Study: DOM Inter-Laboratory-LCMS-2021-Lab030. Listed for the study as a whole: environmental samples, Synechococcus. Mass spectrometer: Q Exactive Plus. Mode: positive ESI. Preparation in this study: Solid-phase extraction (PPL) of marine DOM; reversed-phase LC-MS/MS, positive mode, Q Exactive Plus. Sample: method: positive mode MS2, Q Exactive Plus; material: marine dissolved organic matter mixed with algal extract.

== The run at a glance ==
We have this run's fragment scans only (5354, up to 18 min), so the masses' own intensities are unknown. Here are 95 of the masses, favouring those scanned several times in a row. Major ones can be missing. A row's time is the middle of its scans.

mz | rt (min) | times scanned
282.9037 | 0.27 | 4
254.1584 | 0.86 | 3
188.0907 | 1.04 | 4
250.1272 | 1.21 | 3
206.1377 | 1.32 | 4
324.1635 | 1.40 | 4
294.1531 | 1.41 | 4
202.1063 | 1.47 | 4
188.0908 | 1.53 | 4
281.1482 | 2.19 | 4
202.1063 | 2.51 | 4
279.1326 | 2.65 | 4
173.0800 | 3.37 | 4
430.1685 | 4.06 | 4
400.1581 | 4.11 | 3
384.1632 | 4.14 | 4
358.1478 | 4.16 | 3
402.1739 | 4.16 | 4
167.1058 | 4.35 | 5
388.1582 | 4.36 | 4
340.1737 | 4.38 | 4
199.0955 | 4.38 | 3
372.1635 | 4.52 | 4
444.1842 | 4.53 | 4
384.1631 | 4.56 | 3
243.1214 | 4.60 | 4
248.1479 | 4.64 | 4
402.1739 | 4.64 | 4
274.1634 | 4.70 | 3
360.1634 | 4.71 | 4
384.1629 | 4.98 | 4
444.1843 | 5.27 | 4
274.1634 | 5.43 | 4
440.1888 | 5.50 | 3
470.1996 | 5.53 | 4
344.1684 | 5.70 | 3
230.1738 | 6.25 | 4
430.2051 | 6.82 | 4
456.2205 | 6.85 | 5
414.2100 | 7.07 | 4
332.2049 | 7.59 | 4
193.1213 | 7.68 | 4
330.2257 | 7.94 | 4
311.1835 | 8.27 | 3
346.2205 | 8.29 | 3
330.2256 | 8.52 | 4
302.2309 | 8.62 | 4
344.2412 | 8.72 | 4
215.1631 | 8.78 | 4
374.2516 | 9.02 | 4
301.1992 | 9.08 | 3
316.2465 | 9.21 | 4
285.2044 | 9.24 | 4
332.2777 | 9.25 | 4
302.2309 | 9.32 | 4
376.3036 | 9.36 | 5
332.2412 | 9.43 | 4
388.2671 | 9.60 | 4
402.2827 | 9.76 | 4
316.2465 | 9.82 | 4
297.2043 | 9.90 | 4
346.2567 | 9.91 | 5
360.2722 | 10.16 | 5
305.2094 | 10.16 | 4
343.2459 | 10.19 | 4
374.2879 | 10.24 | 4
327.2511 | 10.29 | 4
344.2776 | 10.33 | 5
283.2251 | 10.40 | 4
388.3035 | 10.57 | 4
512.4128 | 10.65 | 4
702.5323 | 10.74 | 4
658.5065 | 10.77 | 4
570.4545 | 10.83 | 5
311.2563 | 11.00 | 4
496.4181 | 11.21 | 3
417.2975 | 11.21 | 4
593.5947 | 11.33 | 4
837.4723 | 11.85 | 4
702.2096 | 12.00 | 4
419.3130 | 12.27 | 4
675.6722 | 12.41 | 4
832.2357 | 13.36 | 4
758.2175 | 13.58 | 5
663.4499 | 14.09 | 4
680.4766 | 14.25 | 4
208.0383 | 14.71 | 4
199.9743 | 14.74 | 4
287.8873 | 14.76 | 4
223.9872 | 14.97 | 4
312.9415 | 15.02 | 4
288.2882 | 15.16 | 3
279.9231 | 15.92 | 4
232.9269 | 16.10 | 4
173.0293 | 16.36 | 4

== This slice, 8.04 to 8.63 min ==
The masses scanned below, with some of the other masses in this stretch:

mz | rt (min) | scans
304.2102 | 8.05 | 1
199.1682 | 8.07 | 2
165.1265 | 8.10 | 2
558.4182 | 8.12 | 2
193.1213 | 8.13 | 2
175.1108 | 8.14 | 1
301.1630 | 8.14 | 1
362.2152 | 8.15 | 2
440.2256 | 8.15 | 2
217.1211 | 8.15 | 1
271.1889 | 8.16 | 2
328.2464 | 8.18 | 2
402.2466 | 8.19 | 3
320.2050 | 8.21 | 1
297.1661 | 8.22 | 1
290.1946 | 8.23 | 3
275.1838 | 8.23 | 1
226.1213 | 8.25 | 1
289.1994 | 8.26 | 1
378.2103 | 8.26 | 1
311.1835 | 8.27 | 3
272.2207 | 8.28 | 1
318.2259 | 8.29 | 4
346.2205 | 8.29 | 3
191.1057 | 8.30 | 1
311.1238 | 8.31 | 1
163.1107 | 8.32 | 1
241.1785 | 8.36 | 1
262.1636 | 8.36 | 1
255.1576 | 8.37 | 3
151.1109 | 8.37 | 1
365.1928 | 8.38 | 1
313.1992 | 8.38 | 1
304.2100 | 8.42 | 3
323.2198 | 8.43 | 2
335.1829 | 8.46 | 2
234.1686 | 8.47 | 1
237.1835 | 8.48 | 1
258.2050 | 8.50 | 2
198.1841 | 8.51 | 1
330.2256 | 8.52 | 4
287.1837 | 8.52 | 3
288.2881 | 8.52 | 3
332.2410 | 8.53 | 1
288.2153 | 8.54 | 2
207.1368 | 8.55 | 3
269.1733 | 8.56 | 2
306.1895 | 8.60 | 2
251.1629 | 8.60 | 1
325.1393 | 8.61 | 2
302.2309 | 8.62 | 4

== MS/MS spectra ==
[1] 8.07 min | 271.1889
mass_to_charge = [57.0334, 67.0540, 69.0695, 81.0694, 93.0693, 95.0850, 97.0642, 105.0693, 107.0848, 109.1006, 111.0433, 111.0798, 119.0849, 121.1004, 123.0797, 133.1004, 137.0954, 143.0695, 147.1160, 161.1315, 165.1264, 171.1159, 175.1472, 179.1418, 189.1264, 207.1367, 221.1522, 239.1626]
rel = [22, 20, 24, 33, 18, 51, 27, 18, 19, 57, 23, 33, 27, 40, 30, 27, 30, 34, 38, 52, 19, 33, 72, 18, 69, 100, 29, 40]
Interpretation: C15H27O4+; most likely C15H26O4 as [M+H]+. No structure assigned.
Peaks:
  57.0334 C3H5O+
  67.0540 C5H7+
  69.0695 C5H9+
  81.0694 C6H9+
  93.0693 C7H9+
  95.0850 C7H11+
  97.0642 C6H9O+
  105.0693 C8H9+
  107.0848 C8H11+
  109.1006 C8H13+
  111.0433 C6H7O2+
  111.0798 C7H11O+
  119.0849 C9H11+
  121.1004 C9H13+
  123.0797 C8H11O+
  133.1004 C10H13+
  137.0954 C9H13O+
  143.0695 C7H11O3+
  147.1160 C11H15+
  161.1315 C12H17+
  165.1264 C11H17O+
  171.1159 C13H15+
  175.1472 C13H19+
  179.1418 C12H19O+ (loss of C3H8O3)
  189.1264 C13H17O+
  207.1367 C13H19O2+
  221.1522 C14H21O2+
  239.1626 C14H23O3+ (loss of CH4O)

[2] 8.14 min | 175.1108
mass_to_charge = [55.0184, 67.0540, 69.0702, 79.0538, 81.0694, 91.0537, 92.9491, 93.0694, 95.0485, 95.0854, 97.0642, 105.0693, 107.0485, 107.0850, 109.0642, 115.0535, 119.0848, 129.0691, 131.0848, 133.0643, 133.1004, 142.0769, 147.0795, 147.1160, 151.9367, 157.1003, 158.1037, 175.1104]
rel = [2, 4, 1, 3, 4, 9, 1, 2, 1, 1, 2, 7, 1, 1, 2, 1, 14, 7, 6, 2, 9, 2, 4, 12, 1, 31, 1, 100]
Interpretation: Ion formula C12H15O+; adduct and structure open. May be an in-source fragment.
Peaks:
  55.0184 C3H3O+
  67.0540 C5H7+
  79.0538 C6H7+ (loss of C6H8O)
  81.0694 C6H9+ (loss of C6H6O)
  91.0537 C7H7+ (loss of C5H8O)
  93.0694 C7H9+ (loss of C5H6O)
  97.0642 C6H9O+ (loss of C6H6)
  105.0693 C8H9+ (loss of C4H6O)
  107.0485 C7H7O+ (loss of C5H8)
  107.0850 C8H11+ (loss of C4H4O)
  109.0642 C7H9O+ (loss of C5H6)
  119.0848 C9H11+ (loss of C3H4O)
  129.0691 C10H9+ (loss of C2H6O)
  131.0848 C10H11+ (loss of C2H4O)
  133.0643 C9H9O+ (loss of C3H6)
  133.1004 C10H13+ (loss of C2H2O)
  147.0795 C10H11O+ (loss of C2H4)
  147.1160 C11H15+ (loss of CO)
  157.1003 C12H13+ (loss of H2O)
  175.1104 precursor

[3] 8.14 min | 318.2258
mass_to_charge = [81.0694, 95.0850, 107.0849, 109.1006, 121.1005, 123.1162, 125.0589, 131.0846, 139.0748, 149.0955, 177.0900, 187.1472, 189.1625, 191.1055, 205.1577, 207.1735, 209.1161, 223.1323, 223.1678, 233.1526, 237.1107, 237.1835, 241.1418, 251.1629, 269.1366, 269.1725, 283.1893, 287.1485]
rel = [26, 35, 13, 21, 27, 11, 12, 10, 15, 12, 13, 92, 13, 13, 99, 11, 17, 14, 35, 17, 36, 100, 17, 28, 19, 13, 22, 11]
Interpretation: C16H32NO5+; most likely C16H28O5 as [M+NH4]+. No structure assigned.
Peaks:
  81.0694 C6H9+
  95.0850 C7H11+
  107.0849 C8H11+
  109.1006 C8H13+
  121.1005 C9H13+
  123.1162 C9H15+
  125.0589 C7H9O2+
  131.0846 C10H11+
  139.0748 C8H11O2+
  149.0955 C10H13O+
  187.1472 C14H19+
  189.1625 C14H21+
  205.1577 C14H21O+
  207.1735 C14H23O+
  223.1323 C13H19O3+
  223.1678 C14H23O2+
  233.1526 C15H21O2+
  237.1835 C15H25O2+
  241.1418 C13H21O4+
  251.1629 C15H23O3+
  269.1725 C15H25O4+
  283.1893 C16H27O4+ (loss of H2O + NH3)

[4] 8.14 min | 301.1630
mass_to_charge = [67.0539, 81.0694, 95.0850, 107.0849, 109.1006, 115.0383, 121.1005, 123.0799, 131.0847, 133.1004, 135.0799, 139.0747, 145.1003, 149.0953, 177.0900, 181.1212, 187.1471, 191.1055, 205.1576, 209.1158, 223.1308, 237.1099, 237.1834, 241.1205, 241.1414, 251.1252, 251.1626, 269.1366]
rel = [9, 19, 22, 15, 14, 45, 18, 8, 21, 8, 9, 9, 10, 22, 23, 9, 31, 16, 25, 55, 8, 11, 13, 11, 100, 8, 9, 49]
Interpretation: C15H25O6+; most likely C15H24O6 as [M+H]+. No structure assigned.
Peaks:
  67.0539 C5H7+
  81.0694 C6H9+
  95.0850 C7H11+
  107.0849 C8H11+
  109.1006 C8H13+
  115.0383 C5H7O3+
  121.1005 C9H13+
  123.0799 C8H11O+
  131.0847 C10H11+
  133.1004 C10H13+
  135.0799 C9H11O+
  139.0747 C8H11O2+
  145.1003 C11H13+
  149.0953 C10H13O+
  181.1212 C11H17O2+
  187.1471 C14H19+
  191.1055 C12H15O2+
  205.1576 C14H21O+ (loss of CH4O5)
  209.1158 C12H17O3+ (loss of C3H8O3)
  223.1308 C13H19O3+ (loss of C2H6O3)
  237.1099 C13H17O4+
  241.1414 C13H21O4+ (loss of C2H4O2)
  269.1366 C14H21O5+ (loss of CH4O)

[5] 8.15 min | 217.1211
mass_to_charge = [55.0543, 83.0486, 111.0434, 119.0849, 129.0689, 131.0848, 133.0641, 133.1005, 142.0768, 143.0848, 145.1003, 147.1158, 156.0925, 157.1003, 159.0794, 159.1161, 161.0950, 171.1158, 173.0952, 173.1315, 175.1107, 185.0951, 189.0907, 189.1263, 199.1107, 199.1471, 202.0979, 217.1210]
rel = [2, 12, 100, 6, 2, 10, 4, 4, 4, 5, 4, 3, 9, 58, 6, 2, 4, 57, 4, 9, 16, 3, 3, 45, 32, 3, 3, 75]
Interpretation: Ion formula C14H17O2+; adduct and structure open.
Peaks:
  83.0486 C5H7O+
  111.0434 C6H7O2+
  119.0849 C9H11+ (loss of C5H6O2)
  131.0848 C10H11+ (loss of C4H6O2)
  143.0848 C11H11+ (loss of C3H6O2)
  145.1003 C11H13+ (loss of C3H4O2)
  157.1003 C12H13+ (loss of C2H4O2)
  159.0794 C11H11O+ (loss of C3H6O)
  161.0950 C11H13O+ (loss of C3H4O)
  171.1158 C13H15+ (loss of CH2O2)
  173.0952 C12H13O+ (loss of C2H4O)
  173.1315 C13H17+ (loss of CO2)
  175.1107 C12H15O+ (loss of C2H2O)
  189.1263 C13H17O+ (loss of CO)
  199.1107 C14H15O+ (loss of H2O)
  217.1210 precursor

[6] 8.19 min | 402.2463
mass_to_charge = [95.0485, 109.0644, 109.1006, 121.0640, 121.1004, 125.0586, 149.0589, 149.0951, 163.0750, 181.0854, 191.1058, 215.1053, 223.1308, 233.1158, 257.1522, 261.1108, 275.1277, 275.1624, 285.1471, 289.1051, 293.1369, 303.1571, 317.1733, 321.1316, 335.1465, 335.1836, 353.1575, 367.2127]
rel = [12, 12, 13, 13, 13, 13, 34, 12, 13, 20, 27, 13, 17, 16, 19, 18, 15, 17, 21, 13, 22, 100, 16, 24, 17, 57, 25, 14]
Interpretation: C20H36NO7+; most likely C20H32O7 as [M+NH4]+. No structure assigned.
Peaks:
  95.0485 C6H7O+
  109.0644 C7H9O+
  109.1006 C8H13+
  121.0640 C8H9O+
  121.1004 C9H13+
  125.0586 C7H9O2+
  149.0589 C9H9O2+
  149.0951 C10H13O+
  163.0750 C10H11O2+
  181.0854 C10H13O3+
  191.1058 C12H15O2+
  215.1053 C14H15O2+
  223.1308 C13H19O3+
  257.1522 C17H21O2+
  275.1624 C17H23O3+
  285.1471 C18H21O3+
  303.1571 C18H23O4+
  317.1733 C19H25O4+
  335.1836 C19H27O5+

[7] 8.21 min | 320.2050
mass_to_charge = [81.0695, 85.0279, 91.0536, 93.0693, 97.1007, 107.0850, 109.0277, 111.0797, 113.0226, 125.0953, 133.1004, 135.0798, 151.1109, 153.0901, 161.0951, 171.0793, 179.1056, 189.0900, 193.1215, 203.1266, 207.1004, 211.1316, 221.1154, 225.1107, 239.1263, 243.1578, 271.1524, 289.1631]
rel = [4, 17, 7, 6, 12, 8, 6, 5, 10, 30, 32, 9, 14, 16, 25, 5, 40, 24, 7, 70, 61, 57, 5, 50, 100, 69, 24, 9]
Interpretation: C15H30NO6+; most likely C15H26O6 as [M+NH4]+. No structure assigned.
Peaks:
  81.0695 C6H9+
  85.0279 C4H5O2+
  91.0536 C7H7+
  93.0693 C7H9+
  97.1007 C7H13+
  107.0850 C8H11+
  109.0277 C6H5O2+
  111.0797 C7H11O+
  113.0226 C5H5O3+
  125.0953 C8H13O+
  133.1004 C10H13+
  135.0798 C9H11O+
  151.1109 C10H15O+
  153.0901 C9H13O2+
  161.0951 C11H13O+
  171.0793 C12H11O+
  189.0900 C12H13O2+
  193.1215 C12H17O2+
  203.1266 C10H19O4+
  207.1004 C12H15O3+
  211.1316 C12H19O3+
  221.1154 C13H17O3+
  225.1107 C12H17O4+
  239.1263 C13H19O4+
  243.1578 C13H23O4+ (loss of C2H7NO2)
  271.1524 C14H23O5+
  289.1631 C14H25O6+ (loss of CH5N)

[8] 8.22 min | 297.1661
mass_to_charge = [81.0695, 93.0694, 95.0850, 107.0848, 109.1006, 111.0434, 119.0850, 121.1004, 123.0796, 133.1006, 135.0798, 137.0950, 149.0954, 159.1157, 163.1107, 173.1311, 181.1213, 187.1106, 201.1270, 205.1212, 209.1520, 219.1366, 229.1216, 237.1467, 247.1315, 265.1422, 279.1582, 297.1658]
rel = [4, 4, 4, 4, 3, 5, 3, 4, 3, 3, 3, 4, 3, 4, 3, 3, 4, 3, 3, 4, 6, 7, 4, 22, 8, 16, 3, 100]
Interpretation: C14H26NaO5+; most likely C14H26O5 as [M+Na]+. No structure assigned. This ion alone may not settle the call.
Peaks:
  81.0695 C6H9+
  93.0694 C7H9+
  95.0850 C7H11+
  107.0848 C8H11+
  109.1006 C8H13+
  111.0434 C6H7O2+
  119.0850 C9H11+
  121.1004 C9H13+
  123.0796 C8H11O+
  133.1006 C10H13+
  135.0798 C9H11O+
  137.0950 C9H13O+
  149.0954 C10H13O+
  159.1157 C12H15+
  163.1107 C11H15O+
  173.1311 C13H17+
  181.1213 C11H17O2+
  187.1106 C13H15O+
  201.1270 C14H17O+
  205.1212 C13H17O2+
  209.1520 C13H21O2+
  219.1366 C14H19O2+
  237.1467 C14H21O3+
  297.1658 precursor

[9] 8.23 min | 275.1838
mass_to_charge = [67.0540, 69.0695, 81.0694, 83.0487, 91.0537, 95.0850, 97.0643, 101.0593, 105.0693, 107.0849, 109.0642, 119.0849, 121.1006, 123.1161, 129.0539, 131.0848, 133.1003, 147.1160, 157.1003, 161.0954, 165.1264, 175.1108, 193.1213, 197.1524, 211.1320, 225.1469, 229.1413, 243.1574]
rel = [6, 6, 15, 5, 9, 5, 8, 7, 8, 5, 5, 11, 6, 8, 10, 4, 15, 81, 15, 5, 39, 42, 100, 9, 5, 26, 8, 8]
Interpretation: Appears at about the same time as scan 8, and together they fit one molecule, C14H26O5, as [M+Na]+ there and [M+H]+ here. So this ion is probably C14H27O5+.
Peaks:
  67.0540 C5H7+
  69.0695 C5H9+
  81.0694 C6H9+
  83.0487 C5H7O+
  91.0537 C7H7+
  95.0850 C7H11+
  97.0643 C6H9O+
  101.0593 C5H9O2+
  105.0693 C8H9+
  107.0849 C8H11+
  109.0642 C7H9O+
  119.0849 C9H11+
  121.1006 C9H13+
  123.1161 C9H15+
  129.0539 C6H9O3+
  131.0848 C10H11+
  133.1003 C10H13+
  147.1160 C11H15+
  157.1003 C12H13+
  161.0954 C11H13O+
  165.1264 C11H17O+
  175.1108 C12H15O+
  193.1213 C12H17O2+
  197.1524 C12H21O2+ (loss of C2H6O3)
  211.1320 C12H19O3+
  225.1469 C13H21O3+
  229.1413 C12H21O4+ (loss of C2H6O)
  243.1574 C13H23O4+ (loss of CH4O)
Chance of each structure for C14H26O5 [M+H]+:
  16% dimethyl 3-hydroxydodecanedioate, COC(=O)CCCCCCCCC(O)CC(=O)OC
  84% other

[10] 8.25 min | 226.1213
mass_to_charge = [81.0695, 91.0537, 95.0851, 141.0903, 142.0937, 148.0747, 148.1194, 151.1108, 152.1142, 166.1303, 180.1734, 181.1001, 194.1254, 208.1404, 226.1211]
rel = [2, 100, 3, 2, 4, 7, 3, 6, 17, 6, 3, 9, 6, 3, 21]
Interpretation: Ion formula C15H16NO+; adduct and structure open.
Peaks:
  91.0537 C7H7+
  148.0747 C9H10NO+ (loss of C6H6)
  181.1001 C14H13+ (loss of CH3NO)
  226.1211 precursor

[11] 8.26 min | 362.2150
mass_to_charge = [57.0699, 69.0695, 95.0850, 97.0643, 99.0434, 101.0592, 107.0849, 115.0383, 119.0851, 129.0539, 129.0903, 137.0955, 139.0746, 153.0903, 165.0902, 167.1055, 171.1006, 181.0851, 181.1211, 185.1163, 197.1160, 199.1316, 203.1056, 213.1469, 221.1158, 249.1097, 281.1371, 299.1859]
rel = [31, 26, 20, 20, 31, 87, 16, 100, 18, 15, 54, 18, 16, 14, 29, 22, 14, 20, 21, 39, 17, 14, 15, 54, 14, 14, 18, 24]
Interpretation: C17H32NO7+; most likely C17H28O7 as [M+NH4]+. No structure assigned.
Peaks:
  57.0699 C4H9+
  69.0695 C5H9+
  95.0850 C7H11+
  97.0643 C6H9O+
  99.0434 C5H7O2+
  101.0592 C5H9O2+
  107.0849 C8H11+
  115.0383 C5H7O3+
  119.0851 C9H11+
  129.0539 C6H9O3+
  129.0903 C7H13O2+
  137.0955 C9H13O+
  139.0746 C8H11O2+
  153.0903 C9H13O2+
  165.0902 C10H13O2+
  167.1055 C10H15O2+
  171.1006 C9H15O3+
  181.0851 C10H13O3+
  181.1211 C11H17O2+
  185.1163 C10H17O3+
  197.1160 C11H17O3+
  199.1316 C11H19O3+
  213.1469 C12H21O3+
  281.1371 C15H21O5+

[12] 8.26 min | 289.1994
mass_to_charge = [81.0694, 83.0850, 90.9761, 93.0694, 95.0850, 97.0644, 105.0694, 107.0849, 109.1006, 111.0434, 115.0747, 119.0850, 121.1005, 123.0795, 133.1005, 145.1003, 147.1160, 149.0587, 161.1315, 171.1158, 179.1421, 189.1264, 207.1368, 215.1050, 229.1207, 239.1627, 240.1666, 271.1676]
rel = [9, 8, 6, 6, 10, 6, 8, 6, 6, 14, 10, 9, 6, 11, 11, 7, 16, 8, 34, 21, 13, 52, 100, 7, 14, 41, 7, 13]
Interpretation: C15H29O5+; most likely C15H28O5 as [M+H]+. No structure assigned.
Peaks:
  81.0694 C6H9+
  83.0850 C6H11+
  93.0694 C7H9+
  95.0850 C7H11+
  97.0644 C6H9O+
  105.0694 C8H9+
  107.0849 C8H11+
  109.1006 C8H13+
  111.0434 C6H7O2+
  115.0747 C6H11O2+
  119.0850 C9H11+
  121.1005 C9H13+
  123.0795 C8H11O+
  133.1005 C10H13+
  145.1003 C11H13+
  147.1160 C11H15+
  149.0587 C9H9O2+
  161.1315 C12H17+
  171.1158 C13H15+
  179.1421 C12H19O+
  189.1264 C13H17O+
  207.1368 C13H19O2+
  239.1627 C14H23O3+

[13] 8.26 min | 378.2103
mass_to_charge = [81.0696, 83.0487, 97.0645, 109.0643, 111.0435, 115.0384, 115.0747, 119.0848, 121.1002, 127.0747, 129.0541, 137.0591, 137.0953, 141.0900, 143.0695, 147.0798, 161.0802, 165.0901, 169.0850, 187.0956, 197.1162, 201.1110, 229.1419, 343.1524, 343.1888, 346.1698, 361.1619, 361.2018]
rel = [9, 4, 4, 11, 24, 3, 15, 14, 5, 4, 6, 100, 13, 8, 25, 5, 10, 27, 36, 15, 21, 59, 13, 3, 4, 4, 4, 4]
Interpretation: C17H32NO8+; most likely C17H28O8 as [M+NH4]+. No structure assigned.
Peaks:
  81.0696 C6H9+
  97.0645 C6H9O+
  109.0643 C7H9O+
  111.0435 C6H7O2+
  115.0747 C6H11O2+
  119.0848 C9H11+
  121.1002 C9H13+
  127.0747 C7H11O2+
  129.0541 C6H9O3+
  137.0591 C8H9O2+
  137.0953 C9H13O+
  141.0900 C8H13O2+
  143.0695 C7H11O3+
  147.0798 C10H11O+
  161.0802 C7H13O4+
  165.0901 C10H13O2+
  169.0850 C9H13O3+
  187.0956 C9H15O4+
  197.1162 C11H17O3+
  201.1110 C10H17O4+
  229.1419 C12H21O4+

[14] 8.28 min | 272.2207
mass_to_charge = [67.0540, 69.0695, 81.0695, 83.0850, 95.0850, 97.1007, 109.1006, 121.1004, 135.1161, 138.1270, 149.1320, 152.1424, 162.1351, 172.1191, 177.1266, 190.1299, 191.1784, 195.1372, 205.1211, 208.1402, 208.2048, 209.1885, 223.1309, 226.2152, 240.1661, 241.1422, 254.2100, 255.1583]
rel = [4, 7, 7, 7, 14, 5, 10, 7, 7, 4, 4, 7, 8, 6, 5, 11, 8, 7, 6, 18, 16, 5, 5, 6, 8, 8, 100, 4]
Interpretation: C15H30NO3+; most likely C15H29NO3 as [M+H]+. No structure assigned.
Peaks:
  67.0540 C5H7+
  69.0695 C5H9+
  81.0695 C6H9+
  83.0850 C6H11+
  95.0850 C7H11+
  97.1007 C7H13+
  109.1006 C8H13+
  121.1004 C9H13+
  135.1161 C10H15+
  138.1270 C9H16N+
  152.1424 C10H18N+
  177.1266 C12H17O+
  191.1784 C14H23+
  195.1372 C12H19O2+
  208.2048 C14H26N+ (loss of CH2O2 + H2O)
  209.1885 C14H25O+ (loss of CH5NO2)
  226.2152 C14H28NO+ (loss of CH2O2)
  254.2100 C15H28NO2+ (loss of H2O)

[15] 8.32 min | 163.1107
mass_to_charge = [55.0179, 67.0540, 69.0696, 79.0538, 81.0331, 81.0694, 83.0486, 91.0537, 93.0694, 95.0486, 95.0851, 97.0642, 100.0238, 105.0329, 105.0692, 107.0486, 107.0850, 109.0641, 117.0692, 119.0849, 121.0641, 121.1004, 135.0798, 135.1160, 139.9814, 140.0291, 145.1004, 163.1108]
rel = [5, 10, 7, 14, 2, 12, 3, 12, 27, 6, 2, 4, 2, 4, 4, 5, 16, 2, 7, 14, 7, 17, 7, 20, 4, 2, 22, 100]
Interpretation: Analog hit: 3-(2-methylpropyl)-3a,4,5,6-tetrahydro-2-benzofuran-1(3h)-one | CC(C)CC1OC(=O)C2=CCCCC21 | [M+H-H2O]+ | delta -14.0157 | -CH2. That gives C11H15O+. The link is tentative.
Peaks:
  55.0179 C3H3O+
  67.0540 C5H7+ (loss of C6H8O)
  69.0696 C5H9+ (loss of C6H6O)
  79.0538 C6H7+ (loss of C5H8O)
  81.0331 C5H5O+ (loss of C6H10)
  81.0694 C6H9+ (loss of C5H6O)
  83.0486 C5H7O+ (loss of C6H8)
  91.0537 C7H7+ (loss of C4H8O)
  93.0694 C7H9+ (loss of C4H6O)
  95.0486 C6H7O+ (loss of C5H8)
  95.0851 C7H11+ (loss of C4H4O)
  97.0642 C6H9O+ (loss of C5H6)
  105.0692 C8H9+ (loss of C3H6O)
  107.0486 C7H7O+ (loss of C4H8)
  107.0850 C8H11+ (loss of C3H4O)
  109.0641 C7H9O+ (loss of C4H6)
  117.0692 C9H9+ (loss of C2H6O)
  119.0849 C9H11+ (loss of C2H4O)
  121.0641 C8H9O+ (loss of C3H6)
  121.1004 C9H13+ (loss of C2H2O)
  135.0798 C9H11O+ (loss of C2H4)
  135.1160 C10H15+ (loss of CO)
  145.1004 C11H13+ (loss of H2O)
  163.1108 precursor

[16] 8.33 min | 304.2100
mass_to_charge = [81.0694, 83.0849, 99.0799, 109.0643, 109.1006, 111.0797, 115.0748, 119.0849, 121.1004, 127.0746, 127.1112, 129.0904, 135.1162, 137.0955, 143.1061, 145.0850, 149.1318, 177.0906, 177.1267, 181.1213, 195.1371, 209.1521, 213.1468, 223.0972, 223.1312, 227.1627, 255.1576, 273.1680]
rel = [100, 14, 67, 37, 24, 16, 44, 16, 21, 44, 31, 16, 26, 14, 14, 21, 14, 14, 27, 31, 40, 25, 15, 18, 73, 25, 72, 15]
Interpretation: C15H30NO5+; most likely C15H26O5 as [M+NH4]+. No structure assigned.
Peaks:
  81.0694 C6H9+
  83.0849 C6H11+
  99.0799 C6H11O+
  109.0643 C7H9O+
  109.1006 C8H13+
  111.0797 C7H11O+
  115.0748 C6H11O2+
  119.0849 C9H11+
  121.1004 C9H13+
  127.0746 C7H11O2+
  127.1112 C8H15O+
  129.0904 C7H13O2+
  135.1162 C10H15+
  137.0955 C9H13O+
  143.1061 C8H15O2+
  145.0850 C7H13O3+
  149.1318 C11H17+
  177.1267 C12H17O+
  195.1371 C12H19O2+
  209.1521 C13H21O2+
  213.1468 C12H21O3+ (loss of C3H9NO2)
  223.1312 C13H19O3+
  227.1627 C13H23O3+ (loss of C2H7NO2)
  255.1576 C14H23O4+
  273.1680 C14H25O5+ (loss of CH5N)

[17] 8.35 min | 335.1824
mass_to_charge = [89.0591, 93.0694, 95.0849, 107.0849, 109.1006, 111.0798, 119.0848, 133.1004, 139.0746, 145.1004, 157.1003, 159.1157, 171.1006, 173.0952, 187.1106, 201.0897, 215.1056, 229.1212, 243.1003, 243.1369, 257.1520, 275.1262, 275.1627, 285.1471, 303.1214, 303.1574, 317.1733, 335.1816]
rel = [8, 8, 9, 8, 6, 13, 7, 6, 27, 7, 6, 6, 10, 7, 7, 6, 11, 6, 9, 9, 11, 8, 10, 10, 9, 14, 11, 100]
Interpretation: Ion formula C19H27O5+; adduct and structure open.
Peaks:
  93.0694 C7H9+
  95.0849 C7H11+
  107.0849 C8H11+
  109.1006 C8H13+
  111.0798 C7H11O+
  119.0848 C9H11+
  133.1004 C10H13+
  139.0746 C8H11O2+
  145.1004 C11H13+
  157.1003 C12H13+
  159.1157 C12H15+
  171.1006 C9H15O3+
  173.0952 C12H13O+
  187.1106 C13H15O+
  201.0897 C13H13O2+
  215.1056 C14H15O2+
  229.1212 C15H17O2+
  243.1369 C16H19O2+ (loss of C3H8O3)
  257.1520 C17H21O2+ (loss of C2H6O3)
  275.1262 C16H19O4+ (loss of C3H8O)
  275.1627 C17H23O3+ (loss of C2H4O2)
  285.1471 C18H21O3+
  303.1574 C18H23O4+ (loss of CH4O)
  317.1733 C19H25O4+ (loss of H2O)
  335.1816 precursor

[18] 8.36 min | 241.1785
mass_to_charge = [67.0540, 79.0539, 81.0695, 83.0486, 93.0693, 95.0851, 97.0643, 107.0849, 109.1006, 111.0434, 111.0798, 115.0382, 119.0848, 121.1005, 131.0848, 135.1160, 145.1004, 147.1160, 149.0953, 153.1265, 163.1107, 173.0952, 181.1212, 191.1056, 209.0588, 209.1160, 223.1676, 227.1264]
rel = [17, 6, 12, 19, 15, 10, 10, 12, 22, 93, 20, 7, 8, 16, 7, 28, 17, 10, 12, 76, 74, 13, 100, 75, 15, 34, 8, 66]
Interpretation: Ion formula C14H25O3+; adduct and structure open.
Peaks:
  67.0540 C5H7+
  79.0539 C6H7+
  81.0695 C6H9+
  83.0486 C5H7O+
  93.0693 C7H9+
  95.0851 C7H11+
  97.0643 C6H9O+
  107.0849 C8H11+
  109.1006 C8H13+
  111.0434 C6H7O2+
  111.0798 C7H11O+
  115.0382 C5H7O3+
  119.0848 C9H11+
  121.1005 C9H13+
  131.0848 C10H11+
  135.1160 C10H15+
  145.1004 C11H13+
  147.1160 C11H15+
  153.1265 C10H17O+ (loss of C4H8O2)
  163.1107 C11H15O+
  181.1212 C11H17O2+ (loss of C3H8O)
  223.1676 C14H23O2+ (loss of H2O)

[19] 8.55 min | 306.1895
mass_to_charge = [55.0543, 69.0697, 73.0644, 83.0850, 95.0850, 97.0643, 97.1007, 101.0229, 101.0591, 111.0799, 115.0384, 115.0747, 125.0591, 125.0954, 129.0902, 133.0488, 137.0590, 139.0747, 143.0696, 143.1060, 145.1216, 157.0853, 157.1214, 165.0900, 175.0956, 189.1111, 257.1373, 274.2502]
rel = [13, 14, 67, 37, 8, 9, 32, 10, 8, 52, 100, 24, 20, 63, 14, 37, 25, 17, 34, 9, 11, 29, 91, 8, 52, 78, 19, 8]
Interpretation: Ion formula C14H28NO6+; adduct and structure open.
Peaks:
  55.0543 C4H7+
  69.0697 C5H9+
  73.0644 C4H9O+
  83.0850 C6H11+
  95.0850 C7H11+
  97.0643 C6H9O+
  97.1007 C7H13+
  101.0229 C4H5O3+
  101.0591 C5H9O2+
  111.0799 C7H11O+
  115.0384 C5H7O3+
  115.0747 C6H11O2+
  125.0591 C7H9O2+
  125.0954 C8H13O+
  129.0902 C7H13O2+
  133.0488 C5H9O4+
  137.0590 C8H9O2+
  139.0747 C8H11O2+
  143.0696 C7H11O3+
  143.1060 C8H15O2+
  145.1216 C8H17O2+
  157.0853 C8H13O3+
  157.1214 C9H17O2+
  165.0900 C10H13O2+
  175.0956 C8H15O4+
  189.1111 C9H17O4+
  257.1373 C13H21O5+

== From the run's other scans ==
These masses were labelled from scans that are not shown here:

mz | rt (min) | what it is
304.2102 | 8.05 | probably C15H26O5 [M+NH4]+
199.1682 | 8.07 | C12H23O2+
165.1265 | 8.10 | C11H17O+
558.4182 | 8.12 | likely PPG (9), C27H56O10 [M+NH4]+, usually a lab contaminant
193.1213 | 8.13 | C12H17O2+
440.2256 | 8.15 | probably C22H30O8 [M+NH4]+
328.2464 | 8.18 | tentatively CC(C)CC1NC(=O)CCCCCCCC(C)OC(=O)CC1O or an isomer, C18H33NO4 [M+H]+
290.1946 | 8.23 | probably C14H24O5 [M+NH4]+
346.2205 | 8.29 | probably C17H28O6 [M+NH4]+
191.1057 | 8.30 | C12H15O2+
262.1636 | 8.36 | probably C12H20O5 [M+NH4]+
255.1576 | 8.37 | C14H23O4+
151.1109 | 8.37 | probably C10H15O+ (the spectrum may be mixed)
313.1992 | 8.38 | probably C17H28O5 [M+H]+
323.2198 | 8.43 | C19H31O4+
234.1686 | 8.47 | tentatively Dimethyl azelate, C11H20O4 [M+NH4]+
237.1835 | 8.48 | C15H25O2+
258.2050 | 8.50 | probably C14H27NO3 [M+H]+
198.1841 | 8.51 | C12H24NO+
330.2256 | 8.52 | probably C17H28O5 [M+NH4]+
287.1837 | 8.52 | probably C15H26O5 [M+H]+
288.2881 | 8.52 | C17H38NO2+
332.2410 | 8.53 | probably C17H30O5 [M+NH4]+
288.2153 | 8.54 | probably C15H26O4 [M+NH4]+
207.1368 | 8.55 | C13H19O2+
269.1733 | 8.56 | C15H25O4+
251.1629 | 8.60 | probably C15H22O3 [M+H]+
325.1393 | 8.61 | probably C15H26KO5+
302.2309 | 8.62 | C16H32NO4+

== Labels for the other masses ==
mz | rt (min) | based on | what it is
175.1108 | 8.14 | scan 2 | C12H15O+
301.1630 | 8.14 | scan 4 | probably C15H24O6 [M+H]+
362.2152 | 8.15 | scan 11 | probably C17H28O7 [M+NH4]+
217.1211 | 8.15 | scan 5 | C14H17O2+
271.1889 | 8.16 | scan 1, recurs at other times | probably C15H26O4 [M+H]+ (perhaps background, or a peak's tail)
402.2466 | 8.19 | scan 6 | probably C20H32O7 [M+NH4]+
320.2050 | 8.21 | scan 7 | probably C15H26O6 [M+NH4]+
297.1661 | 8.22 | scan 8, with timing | probably [M+Na]+ of the molecule that gives 275.1838 (C14H26O5)
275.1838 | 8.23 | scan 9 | probably C14H26O5 [M+H]+
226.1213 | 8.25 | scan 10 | C15H16NO+
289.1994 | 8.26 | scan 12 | probably C15H28O5 [M+H]+
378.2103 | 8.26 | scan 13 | probably C17H28O8 [M+NH4]+
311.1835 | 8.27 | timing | probably [M+H-H2O]+ of the molecule that gives 346.2205 (C17H28O6)
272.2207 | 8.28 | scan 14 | probably C15H29NO3 [M+H]+
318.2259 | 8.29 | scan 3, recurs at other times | probably C16H28O5 [M+NH4]+ (perhaps background, or a peak's tail)
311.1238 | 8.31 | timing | probably [M+K]+ of the molecule that gives 290.1946 (C14H24O5)
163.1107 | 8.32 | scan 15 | C11H15O+
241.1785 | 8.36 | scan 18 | C14H25O3+
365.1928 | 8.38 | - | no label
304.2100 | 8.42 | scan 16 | probably C15H26O5 [M+NH4]+
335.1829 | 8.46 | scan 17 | C19H27O5+
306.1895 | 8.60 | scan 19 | C14H28NO6+

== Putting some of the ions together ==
- At 8.23 min, 2 masses probably come from one molecule, C14H24O5: 290.1946 [M+NH4]+ and 311.1238 [M+K]+.
- At 8.23 min, 2 masses probably come from one molecule, C14H26O5: 275.1838 [M+H]+ and 297.1661 [M+Na]+.
- At 8.29 min, 2 masses probably come from one molecule, C17H28O6: 346.2205 [M+NH4]+ and 311.1835 [M+H-H2O]+.